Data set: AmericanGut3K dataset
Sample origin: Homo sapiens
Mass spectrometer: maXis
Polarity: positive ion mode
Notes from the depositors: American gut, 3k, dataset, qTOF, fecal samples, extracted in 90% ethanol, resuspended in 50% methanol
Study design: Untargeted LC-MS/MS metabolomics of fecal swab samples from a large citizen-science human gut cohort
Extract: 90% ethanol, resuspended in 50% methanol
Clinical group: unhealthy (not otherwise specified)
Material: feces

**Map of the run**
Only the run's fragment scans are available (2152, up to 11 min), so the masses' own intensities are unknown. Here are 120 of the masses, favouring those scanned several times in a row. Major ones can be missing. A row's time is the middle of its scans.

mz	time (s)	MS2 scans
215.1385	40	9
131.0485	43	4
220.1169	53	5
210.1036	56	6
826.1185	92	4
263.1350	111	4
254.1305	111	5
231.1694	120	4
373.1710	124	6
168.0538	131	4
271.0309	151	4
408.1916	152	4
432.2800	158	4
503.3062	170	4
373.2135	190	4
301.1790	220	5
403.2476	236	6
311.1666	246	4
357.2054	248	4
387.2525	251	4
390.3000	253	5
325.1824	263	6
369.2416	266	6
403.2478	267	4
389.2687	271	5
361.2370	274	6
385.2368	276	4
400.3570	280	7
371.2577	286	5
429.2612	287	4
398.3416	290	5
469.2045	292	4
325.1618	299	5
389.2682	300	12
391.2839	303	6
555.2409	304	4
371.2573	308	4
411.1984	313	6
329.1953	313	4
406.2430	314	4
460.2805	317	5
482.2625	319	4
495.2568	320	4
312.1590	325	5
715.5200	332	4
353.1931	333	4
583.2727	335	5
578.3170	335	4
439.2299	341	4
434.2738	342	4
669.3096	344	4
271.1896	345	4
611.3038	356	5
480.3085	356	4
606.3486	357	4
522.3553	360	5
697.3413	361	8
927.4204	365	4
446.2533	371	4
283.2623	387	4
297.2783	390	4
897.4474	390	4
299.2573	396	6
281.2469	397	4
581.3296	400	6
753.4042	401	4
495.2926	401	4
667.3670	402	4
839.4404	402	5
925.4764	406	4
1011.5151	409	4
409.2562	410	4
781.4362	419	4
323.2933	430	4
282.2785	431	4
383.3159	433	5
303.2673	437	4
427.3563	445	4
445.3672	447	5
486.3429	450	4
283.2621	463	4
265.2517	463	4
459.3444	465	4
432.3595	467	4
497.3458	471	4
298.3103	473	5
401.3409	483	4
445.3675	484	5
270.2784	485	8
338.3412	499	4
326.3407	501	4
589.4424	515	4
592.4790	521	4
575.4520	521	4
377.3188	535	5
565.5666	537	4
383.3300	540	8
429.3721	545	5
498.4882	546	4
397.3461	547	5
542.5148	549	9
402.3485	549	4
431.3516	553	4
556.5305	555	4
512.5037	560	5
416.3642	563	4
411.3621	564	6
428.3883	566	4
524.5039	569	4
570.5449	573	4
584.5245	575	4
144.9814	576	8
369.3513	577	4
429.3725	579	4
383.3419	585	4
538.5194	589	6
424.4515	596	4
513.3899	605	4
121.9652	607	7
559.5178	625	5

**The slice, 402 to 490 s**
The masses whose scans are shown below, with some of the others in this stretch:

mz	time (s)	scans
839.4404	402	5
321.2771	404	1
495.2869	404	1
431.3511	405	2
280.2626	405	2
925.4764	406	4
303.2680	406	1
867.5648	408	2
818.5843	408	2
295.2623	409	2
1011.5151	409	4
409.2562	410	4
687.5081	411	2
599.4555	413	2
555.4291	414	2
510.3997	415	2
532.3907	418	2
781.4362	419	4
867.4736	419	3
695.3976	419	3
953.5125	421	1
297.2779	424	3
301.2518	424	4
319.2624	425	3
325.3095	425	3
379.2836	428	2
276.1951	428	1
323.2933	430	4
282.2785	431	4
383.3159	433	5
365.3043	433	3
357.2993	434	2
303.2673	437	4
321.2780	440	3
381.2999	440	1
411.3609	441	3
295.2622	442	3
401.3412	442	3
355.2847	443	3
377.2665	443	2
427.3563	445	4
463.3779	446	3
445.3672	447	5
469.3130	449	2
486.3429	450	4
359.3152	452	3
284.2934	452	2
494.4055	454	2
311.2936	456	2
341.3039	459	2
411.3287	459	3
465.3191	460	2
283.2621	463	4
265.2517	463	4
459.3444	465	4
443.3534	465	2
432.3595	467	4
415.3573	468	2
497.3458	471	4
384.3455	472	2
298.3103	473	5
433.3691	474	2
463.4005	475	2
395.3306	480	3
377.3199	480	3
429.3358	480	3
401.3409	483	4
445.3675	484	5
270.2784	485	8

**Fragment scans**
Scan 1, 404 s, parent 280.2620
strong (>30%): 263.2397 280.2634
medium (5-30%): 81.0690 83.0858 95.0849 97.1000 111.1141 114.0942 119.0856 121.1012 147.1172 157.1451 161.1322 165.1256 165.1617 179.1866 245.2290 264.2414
Tentative composition C18H34NO+.

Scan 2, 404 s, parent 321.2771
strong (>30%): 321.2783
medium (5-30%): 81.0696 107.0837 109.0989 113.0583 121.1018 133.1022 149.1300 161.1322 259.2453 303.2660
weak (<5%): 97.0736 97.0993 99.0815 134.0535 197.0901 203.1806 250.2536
Tentative composition C21H37O2+. A better scan would help confirm this.

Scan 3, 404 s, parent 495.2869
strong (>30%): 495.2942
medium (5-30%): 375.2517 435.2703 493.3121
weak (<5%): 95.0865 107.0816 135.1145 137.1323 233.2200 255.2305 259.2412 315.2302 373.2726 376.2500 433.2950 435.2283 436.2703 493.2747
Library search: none. No confident formula. By mass alone: 137.1323 C10H17+.

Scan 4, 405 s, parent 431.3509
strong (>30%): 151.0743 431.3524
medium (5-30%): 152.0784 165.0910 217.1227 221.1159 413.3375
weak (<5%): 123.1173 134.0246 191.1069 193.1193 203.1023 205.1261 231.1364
C28H47O3+; most likely C28H46O3 as [M+H]+. No structure assigned. Class: Prenol lipids.
Candidates for C28H46O3 [M+H]+, with the chance of each: Cc1c(O)cc2c(c1C)OC(C)(C(=O)CCC(C)CCCC(C)CCCC(C)C)CC2 (in silico): 8% | Cc1c(O)cc2c(c1C)OC(C)(CCCC(C)CCCC(C)CCCC(C)C)CC2=O: 4% | none of these: 88%
Fragment ions: m/z 151.0743 C9H11O2+ | m/z 165.0910 C10H13O2+ | m/z 221.1159 C13H17O3+ | m/z 231.1364 C15H19O2+ | m/z 413.3375 C28H45O2+ | m/z 431.3524 precursor

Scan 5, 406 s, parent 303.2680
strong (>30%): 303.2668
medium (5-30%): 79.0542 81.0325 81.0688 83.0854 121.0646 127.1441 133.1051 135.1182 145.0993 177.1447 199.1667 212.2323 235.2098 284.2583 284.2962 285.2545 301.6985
Composition C21H35O+; not identified further.

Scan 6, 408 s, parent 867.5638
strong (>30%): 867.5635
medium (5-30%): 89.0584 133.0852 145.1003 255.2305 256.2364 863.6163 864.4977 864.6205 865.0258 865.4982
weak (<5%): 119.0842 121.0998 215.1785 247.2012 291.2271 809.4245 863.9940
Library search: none. No confident formula. By mass alone: 145.1003 C11H13+, 121.0998 C9H13+, 119.0842 C9H11+, 89.0584 C4H9O2+. Often a marker: 89.0584 (polyethylene glycol unit); isomers are possible.

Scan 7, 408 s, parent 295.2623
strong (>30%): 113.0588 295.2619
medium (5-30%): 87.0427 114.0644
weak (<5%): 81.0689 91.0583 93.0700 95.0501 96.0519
Composition C19H35O2+; not identified further. A better scan would help confirm this.
Fragment ions: m/z 81.0689 C6H9+ | m/z 87.0427 C4H7O2+ | m/z 93.0700 C7H9+ | m/z 113.0588 C6H9O2+ | m/z 295.2619 precursor

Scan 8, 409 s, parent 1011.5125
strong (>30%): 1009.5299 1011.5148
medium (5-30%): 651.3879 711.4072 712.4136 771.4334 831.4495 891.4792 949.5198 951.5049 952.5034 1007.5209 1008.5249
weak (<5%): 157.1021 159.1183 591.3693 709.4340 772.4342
Tentative composition C49H80NaO20+. A better scan would help confirm this.

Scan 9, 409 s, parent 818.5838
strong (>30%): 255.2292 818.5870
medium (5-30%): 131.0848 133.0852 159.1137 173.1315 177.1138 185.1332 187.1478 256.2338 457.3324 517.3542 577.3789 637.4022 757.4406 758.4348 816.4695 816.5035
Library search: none. No confident formula. By mass alone: 173.1315 C13H17+, 131.0848 C10H11+.

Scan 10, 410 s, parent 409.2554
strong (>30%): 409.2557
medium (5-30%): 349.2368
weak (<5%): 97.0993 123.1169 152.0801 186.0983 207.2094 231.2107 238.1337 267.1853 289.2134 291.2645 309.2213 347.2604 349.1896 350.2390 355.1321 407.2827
Tentative composition C21H38NaO6+.
Fragment ions: m/z 123.1169 C9H15+ | m/z 207.2094 C15H27+ | m/z 231.2107 C17H27+ | m/z 291.2645 C18H36NaO+ | m/z 349.2368 C21H33O4+ | m/z 409.2557 precursor

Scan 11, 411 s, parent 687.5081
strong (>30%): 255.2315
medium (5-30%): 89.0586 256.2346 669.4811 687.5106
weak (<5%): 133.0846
Tentative composition C35H73O12+. What was isolated is the M+2 isotope of that ion.

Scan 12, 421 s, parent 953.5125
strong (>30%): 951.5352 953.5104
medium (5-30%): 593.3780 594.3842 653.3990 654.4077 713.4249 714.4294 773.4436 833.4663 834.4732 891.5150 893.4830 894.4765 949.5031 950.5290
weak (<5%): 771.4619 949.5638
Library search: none. No confident formula. Precursor loses C6H12O6 to 773.4436.

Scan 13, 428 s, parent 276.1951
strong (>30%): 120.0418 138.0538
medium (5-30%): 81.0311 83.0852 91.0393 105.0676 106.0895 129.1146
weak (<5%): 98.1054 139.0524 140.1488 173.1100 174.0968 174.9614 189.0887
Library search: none. No confident formula. By mass alone: 83.0852 C6H11+.

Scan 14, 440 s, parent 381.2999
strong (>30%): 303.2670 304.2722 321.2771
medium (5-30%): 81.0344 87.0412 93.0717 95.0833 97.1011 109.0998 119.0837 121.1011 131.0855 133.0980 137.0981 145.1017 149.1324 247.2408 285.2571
Tentative composition C23H41O4+.
Candidates for C23H40O4 [M+H]+, with the chance of each: Persin, CCCCCC=CCC=CCCCCCCCC(=O)CC(O)COC(C)=O: 16% | none of these: 84%
Fragment ions: m/z 97.1011 C7H13+ | m/z 109.0998 C8H13+ | m/z 121.1011 C9H13+ | m/z 131.0855 C10H11+ | m/z 149.1324 C11H17+ | m/z 247.2408 C18H31+ | m/z 285.2571 C21H33+ | m/z 303.2670 C21H35O+ | m/z 321.2771 C21H37O2+

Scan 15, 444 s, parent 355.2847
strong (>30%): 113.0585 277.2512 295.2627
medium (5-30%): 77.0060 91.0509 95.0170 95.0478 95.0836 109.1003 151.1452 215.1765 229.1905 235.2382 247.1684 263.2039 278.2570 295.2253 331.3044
Composition C21H39O4+; not identified further.
Fragment ions: m/z 95.0478 C6H7O+ | m/z 109.1003 C8H13+ | m/z 113.0585 C6H9O2+ | m/z 277.2512 C19H33O+ | m/z 295.2253 C18H31O3+ | m/z 295.2627 C19H35O2+

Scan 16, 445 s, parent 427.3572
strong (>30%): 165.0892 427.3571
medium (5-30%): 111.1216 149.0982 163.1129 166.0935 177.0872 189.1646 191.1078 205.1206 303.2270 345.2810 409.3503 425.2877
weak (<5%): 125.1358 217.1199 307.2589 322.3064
C29H47O2+; most likely C29H46O2 as [M+H]+. No structure assigned. Class: Prenol lipids.
Candidates for C29H46O2 [M+H]+, with the chance of each: CC(C)=CCCC(C)=CCCC(C)CCCC1(C)CCc2c(C)c(O)c(C)c(C)c2O1: 34% | Cc1c(C)c2c(c(C)c1O)CCC(C)(CCCC(C)CC=CC(C)C=CCC(C)C)O2: 10% | C=CC(C(C)CCC=C(C)CCCC(C)C)C1(C)CCc2c(C)c(O)c(C)c(C)c2O1: 7% | none of these: 49%
Fragment ions: m/z 165.0892 C10H13O2+ | m/z 205.1206 C13H17O2+ | m/z 217.1199 C14H17O2+ | m/z 427.3571 precursor

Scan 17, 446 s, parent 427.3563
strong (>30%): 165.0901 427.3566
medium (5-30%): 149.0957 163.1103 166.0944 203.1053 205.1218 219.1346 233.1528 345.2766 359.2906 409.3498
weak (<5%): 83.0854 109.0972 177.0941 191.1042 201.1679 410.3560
Composition C29H47O2+; not identified further. Class: Prenol lipids.
Candidates for C29H46O2 [M+H]+, with the chance of each: CC(C)=CCCC(C)=CCCC(C)CCCC1(C)CCc2c(C)c(O)c(C)c(C)c2O1: 43% | C=CC(C(C)CCC=C(C)CCCC(C)C)C1(C)CCc2c(C)c(O)c(C)c(C)c2O1: 5% | CC(C)=CCCC(C)=CCCC(C)=CCCC(C)CCc1c(C)c(O)c(C)c(C)c1O: 3% | none of these: 49%
Fragment ions: m/z 83.0854 C6H11+ | m/z 149.0957 C10H13O+ | m/z 163.1103 C11H15O+ | m/z 165.0901 C10H13O2+ | m/z 203.1053 C13H15O2+ | m/z 205.1218 C13H17O2+ | m/z 233.1528 C15H21O2+ | m/z 345.2766 C23H37O2+ | m/z 359.2906 C24H39O2+ | m/z 427.3566 precursor

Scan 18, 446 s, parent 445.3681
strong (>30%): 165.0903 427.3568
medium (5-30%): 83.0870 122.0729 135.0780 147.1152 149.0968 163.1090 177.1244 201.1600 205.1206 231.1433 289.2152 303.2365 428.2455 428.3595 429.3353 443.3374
Composition C29H49O3+; not identified further.
Fragment ions: m/z 147.1152 C11H15+ | m/z 165.0903 C10H13O2+ | m/z 205.1206 C13H17O2+ | m/z 289.2152 C19H29O2+ | m/z 427.3568 C29H47O2+ | m/z 429.3353 C28H45O3+

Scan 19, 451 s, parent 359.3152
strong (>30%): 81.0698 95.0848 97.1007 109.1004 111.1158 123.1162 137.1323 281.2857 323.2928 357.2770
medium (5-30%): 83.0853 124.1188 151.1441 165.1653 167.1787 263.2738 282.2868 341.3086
C21H43O4+; most likely C21H42O4 as [M+H]+. No structure assigned. Class: Fatty Acyls.
Candidates for C21H42O4 [M+H]+, with the chance of each: CCCCCCCCCCCCCCCC(O)CC(O)COC(C)=O (in silico): 15% | none of these: 85%
Fragment ions: m/z 81.0698 C6H9+ | m/z 83.0853 C6H11+ | m/z 95.0848 C7H11+ | m/z 97.1007 C7H13+ | m/z 109.1004 C8H13+ | m/z 111.1158 C8H15+ | m/z 123.1162 C9H15+ | m/z 137.1323 C10H17+ | m/z 167.1787 C12H23+ | m/z 323.2928 C21H39O2+

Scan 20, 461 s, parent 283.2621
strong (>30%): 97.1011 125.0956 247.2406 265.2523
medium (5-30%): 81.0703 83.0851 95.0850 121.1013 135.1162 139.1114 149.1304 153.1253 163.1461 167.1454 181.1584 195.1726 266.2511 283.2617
Composition C18H35O2+; not identified further.
Fragment ions: m/z 81.0703 C6H9+ | m/z 83.0851 C6H11+ | m/z 95.0850 C7H11+ | m/z 97.1011 C7H13+ | m/z 121.1013 C9H13+ | m/z 125.0956 C8H13O+ | m/z 135.1162 C10H15+ | m/z 139.1114 C9H15O+ | m/z 181.1584 C12H21O+ | m/z 195.1726 C13H23O+ | m/z 247.2406 C18H31+ | m/z 265.2523 C18H33O+ | m/z 283.2617 precursor

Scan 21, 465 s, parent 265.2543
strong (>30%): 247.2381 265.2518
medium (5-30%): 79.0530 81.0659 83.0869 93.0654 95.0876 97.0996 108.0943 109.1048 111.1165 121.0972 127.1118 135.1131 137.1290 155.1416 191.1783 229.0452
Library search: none. No confident formula. By mass alone: 127.1118 C8H15O+.

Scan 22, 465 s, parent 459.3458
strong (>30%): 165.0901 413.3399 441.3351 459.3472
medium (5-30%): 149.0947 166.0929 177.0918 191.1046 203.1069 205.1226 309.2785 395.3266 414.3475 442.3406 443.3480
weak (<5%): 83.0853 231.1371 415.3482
Composition C29H47O4+; not identified further. Class: Prenol lipids.
Fragment ions: m/z 83.0853 C6H11+ | m/z 149.0947 C10H13O+ | m/z 165.0901 C10H13O2+ | m/z 191.1046 C12H15O2+ | m/z 231.1371 C15H19O2+ | m/z 309.2785 C20H37O2+ | m/z 395.3266 C28H43O+ | m/z 413.3399 C28H45O2+ | m/z 414.3475 C28H46O2+• | m/z 441.3351 C29H45O3+ | m/z 459.3472 precursor

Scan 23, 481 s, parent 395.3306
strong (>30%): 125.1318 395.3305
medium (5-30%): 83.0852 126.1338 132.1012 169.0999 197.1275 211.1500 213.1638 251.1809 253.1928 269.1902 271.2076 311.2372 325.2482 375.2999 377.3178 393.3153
Composition C28H43O+; not identified further. Class: Steroids and steroid derivatives.
Candidates for C28H42O [M+H]+, with the chance of each: CC(C)C(C)C=CC(C)C1CC=C2C3=C(CCC21C)C1(C)CCC(O)CC1=CC3: 35% | none of these: 65%
Fragment ions: m/z 83.0852 C6H11+ | m/z 125.1318 C9H17+ | m/z 169.0999 C13H13+ | m/z 213.1638 C16H21+ | m/z 253.1928 C19H25+ | m/z 269.1902 C19H25O+ | m/z 311.2372 C22H31O+ | m/z 377.3178 C28H41+ | m/z 395.3305 precursor

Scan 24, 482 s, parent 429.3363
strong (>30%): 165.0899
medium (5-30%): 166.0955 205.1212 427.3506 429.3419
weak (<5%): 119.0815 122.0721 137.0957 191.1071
Composition C28H45O3+; not identified further.
Fragment ions: m/z 137.0957 C9H13O+ | m/z 165.0899 C10H13O2+ | m/z 205.1212 C13H17O2+

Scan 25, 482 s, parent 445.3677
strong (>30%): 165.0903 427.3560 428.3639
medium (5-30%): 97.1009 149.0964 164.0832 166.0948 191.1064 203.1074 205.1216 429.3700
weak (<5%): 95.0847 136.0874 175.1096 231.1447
Composition C29H49O3+; not identified further.
Fragment ions: m/z 95.0847 C7H11+ | m/z 97.1009 C7H13+ | m/z 164.0832 C10H12O2+• | m/z 165.0903 C10H13O2+ | m/z 175.1096 C12H15O+ | m/z 191.1064 C12H15O2+ | m/z 205.1216 C13H17O2+ | m/z 427.3560 C29H47O2+ | m/z 428.3639 C29H48O2+•

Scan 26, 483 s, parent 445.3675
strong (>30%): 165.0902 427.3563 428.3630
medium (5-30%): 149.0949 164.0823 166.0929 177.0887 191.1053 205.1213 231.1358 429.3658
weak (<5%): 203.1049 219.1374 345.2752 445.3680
Composition C29H49O3+; not identified further. Class: Prenol lipids.
Fragment ions: m/z 149.0949 C10H13O+ | m/z 165.0902 C10H13O2+ | m/z 191.1053 C12H15O2+ | m/z 203.1049 C13H15O2+ | m/z 205.1213 C13H17O2+ | m/z 219.1374 C14H19O2+ | m/z 231.1358 C15H19O2+ | m/z 345.2752 C23H37O2+ | m/z 427.3563 C29H47O2+ | m/z 428.3630 C29H48O2+• | m/z 445.3680 precursor

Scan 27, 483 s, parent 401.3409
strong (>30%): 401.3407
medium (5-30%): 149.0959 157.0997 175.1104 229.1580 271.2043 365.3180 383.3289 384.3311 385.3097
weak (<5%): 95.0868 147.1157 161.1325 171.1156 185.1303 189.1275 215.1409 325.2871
Composition C27H45O2+; not identified further. Class: Steroids and steroid derivatives.
Fragment ions: m/z 147.1157 C11H15+ | m/z 149.0959 C10H13O+ | m/z 157.0997 C12H13+ | m/z 161.1325 C12H17+ | m/z 171.1156 C13H15+ | m/z 175.1104 C12H15O+ | m/z 185.1303 C14H17+ | m/z 189.1275 C13H17O+ | m/z 215.1409 C15H19O+ | m/z 229.1580 C16H21O+ | m/z 271.2043 C19H27O+ | m/z 325.2871 C24H37+ | m/z 365.3180 C27H41+ | m/z 383.3289 C27H43O+ | m/z 385.3097 C26H41O2+ | m/z 401.3407 precursor

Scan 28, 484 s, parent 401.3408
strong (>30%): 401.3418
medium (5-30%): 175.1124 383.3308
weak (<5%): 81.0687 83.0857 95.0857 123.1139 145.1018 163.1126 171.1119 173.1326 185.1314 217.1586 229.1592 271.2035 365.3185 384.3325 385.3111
C27H45O2+; most likely C27H44O2 as [M+H]+. No structure assigned. Class: Steroids and steroid derivatives.
Fragment ions: m/z 81.0687 C6H9+ | m/z 83.0857 C6H11+ | m/z 95.0857 C7H11+ | m/z 173.1326 C13H17+ | m/z 185.1314 C14H17+ | m/z 217.1586 C15H21O+ | m/z 271.2035 C19H27O+ | m/z 365.3185 C27H41+ | m/z 383.3308 C27H43O+ | m/z 401.3418 precursor

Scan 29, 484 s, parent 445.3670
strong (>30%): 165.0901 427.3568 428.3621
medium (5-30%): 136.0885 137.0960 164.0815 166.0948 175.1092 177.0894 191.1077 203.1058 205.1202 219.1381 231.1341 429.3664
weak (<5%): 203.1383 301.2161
Composition C29H49O3+; not identified further. Class: Prenol lipids.
Fragment ions: m/z 137.0960 C9H13O+ | m/z 164.0815 C10H12O2+• | m/z 165.0901 C10H13O2+ | m/z 177.0894 C11H13O2+ | m/z 203.1058 C13H15O2+ | m/z 205.1202 C13H17O2+ | m/z 219.1381 C14H19O2+ | m/z 301.2161 C20H29O2+ | m/z 427.3568 C29H47O2+ | m/z 428.3621 C29H48O2+•

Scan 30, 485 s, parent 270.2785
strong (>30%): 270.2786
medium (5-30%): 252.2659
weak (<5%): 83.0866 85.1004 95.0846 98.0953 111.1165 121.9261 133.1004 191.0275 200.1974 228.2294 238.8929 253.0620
Composition C17H36NO+; not identified further.
Fragment ions: m/z 85.1004 C6H13+ | m/z 95.0846 C7H11+ | m/z 98.0953 C6H12N+ | m/z 111.1165 C8H15+ | m/z 228.2294 C14H30NO+ | m/z 252.2659 C17H34N+ | m/z 270.2786 precursor

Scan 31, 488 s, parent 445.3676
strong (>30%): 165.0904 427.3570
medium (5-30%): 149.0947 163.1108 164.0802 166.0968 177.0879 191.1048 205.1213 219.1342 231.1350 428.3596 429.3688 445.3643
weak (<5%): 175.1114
Composition C29H49O3+; not identified further. Class: Prenol lipids.
Fragment ions: m/z 149.0947 C10H13O+ | m/z 163.1108 C11H15O+ | m/z 165.0904 C10H13O2+ | m/z 175.1114 C12H15O+ | m/z 191.1048 C12H15O2+ | m/z 205.1213 C13H17O2+ | m/z 427.3570 C29H47O2+ | m/z 445.3643 precursor

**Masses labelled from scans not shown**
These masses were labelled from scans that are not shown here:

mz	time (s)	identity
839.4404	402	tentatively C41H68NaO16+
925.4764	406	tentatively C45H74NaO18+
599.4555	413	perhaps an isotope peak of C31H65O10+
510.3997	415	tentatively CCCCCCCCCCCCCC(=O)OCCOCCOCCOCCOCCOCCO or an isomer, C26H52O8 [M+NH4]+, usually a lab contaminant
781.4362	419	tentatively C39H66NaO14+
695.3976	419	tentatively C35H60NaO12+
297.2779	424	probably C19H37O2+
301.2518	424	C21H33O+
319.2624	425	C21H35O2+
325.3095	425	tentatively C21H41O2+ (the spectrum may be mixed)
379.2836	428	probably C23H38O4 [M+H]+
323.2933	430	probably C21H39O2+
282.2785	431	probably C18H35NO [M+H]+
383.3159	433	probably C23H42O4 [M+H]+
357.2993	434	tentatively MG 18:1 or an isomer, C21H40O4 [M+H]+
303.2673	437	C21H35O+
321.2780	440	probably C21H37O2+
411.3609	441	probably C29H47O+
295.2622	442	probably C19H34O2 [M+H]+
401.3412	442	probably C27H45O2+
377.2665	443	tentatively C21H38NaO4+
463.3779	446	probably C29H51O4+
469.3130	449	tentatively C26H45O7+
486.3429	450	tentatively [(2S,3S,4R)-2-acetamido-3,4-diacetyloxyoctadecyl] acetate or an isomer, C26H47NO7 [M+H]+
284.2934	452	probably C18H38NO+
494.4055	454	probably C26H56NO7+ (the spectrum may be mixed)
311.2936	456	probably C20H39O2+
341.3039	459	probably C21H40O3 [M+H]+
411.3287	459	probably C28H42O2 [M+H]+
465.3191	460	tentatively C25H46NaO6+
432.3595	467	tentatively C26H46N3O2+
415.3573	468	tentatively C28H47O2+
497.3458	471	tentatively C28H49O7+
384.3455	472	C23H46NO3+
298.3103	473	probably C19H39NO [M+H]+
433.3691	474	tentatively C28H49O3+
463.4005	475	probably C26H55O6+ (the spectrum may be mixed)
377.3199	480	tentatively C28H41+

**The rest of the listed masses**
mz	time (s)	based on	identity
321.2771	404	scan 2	tentatively C21H37O2+
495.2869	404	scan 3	unknown
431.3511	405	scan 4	probably C28H46O3 [M+H]+
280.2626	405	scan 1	tentatively C18H34NO+
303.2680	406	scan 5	probably C21H35O+
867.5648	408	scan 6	unknown
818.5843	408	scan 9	unknown
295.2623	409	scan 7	probably C19H35O2+
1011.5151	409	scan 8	tentatively C49H80NaO20+
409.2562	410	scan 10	tentatively C21H38NaO6+
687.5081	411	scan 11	perhaps an isotope peak of C35H73O12+
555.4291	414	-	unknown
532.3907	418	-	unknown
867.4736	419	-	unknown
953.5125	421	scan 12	unknown
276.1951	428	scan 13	unknown
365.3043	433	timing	probably [M+H-H2O]+ of the molecule that gives 383.3159 (C23H42O4)
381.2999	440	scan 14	tentatively C23H41O4+
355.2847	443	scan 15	C21H39O4+
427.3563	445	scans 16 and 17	probably C29H46O2 [M+H]+
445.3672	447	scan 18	C29H49O3+
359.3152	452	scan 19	probably C21H42O4 [M+H]+
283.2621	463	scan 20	C18H35O2+
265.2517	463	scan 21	unknown
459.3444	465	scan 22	C29H47O4+
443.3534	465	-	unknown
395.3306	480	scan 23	C28H43O+
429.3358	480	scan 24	C28H45O3+
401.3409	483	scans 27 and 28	probably C27H44O2 [M+H]+
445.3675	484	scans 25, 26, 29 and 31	C29H49O3+
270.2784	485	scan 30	C17H36NO+

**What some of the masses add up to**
- At 433 s, 2 masses probably come from one molecule, C23H42O4: 383.3159 [M+H]+ and 365.3043 [M+H-H2O]+.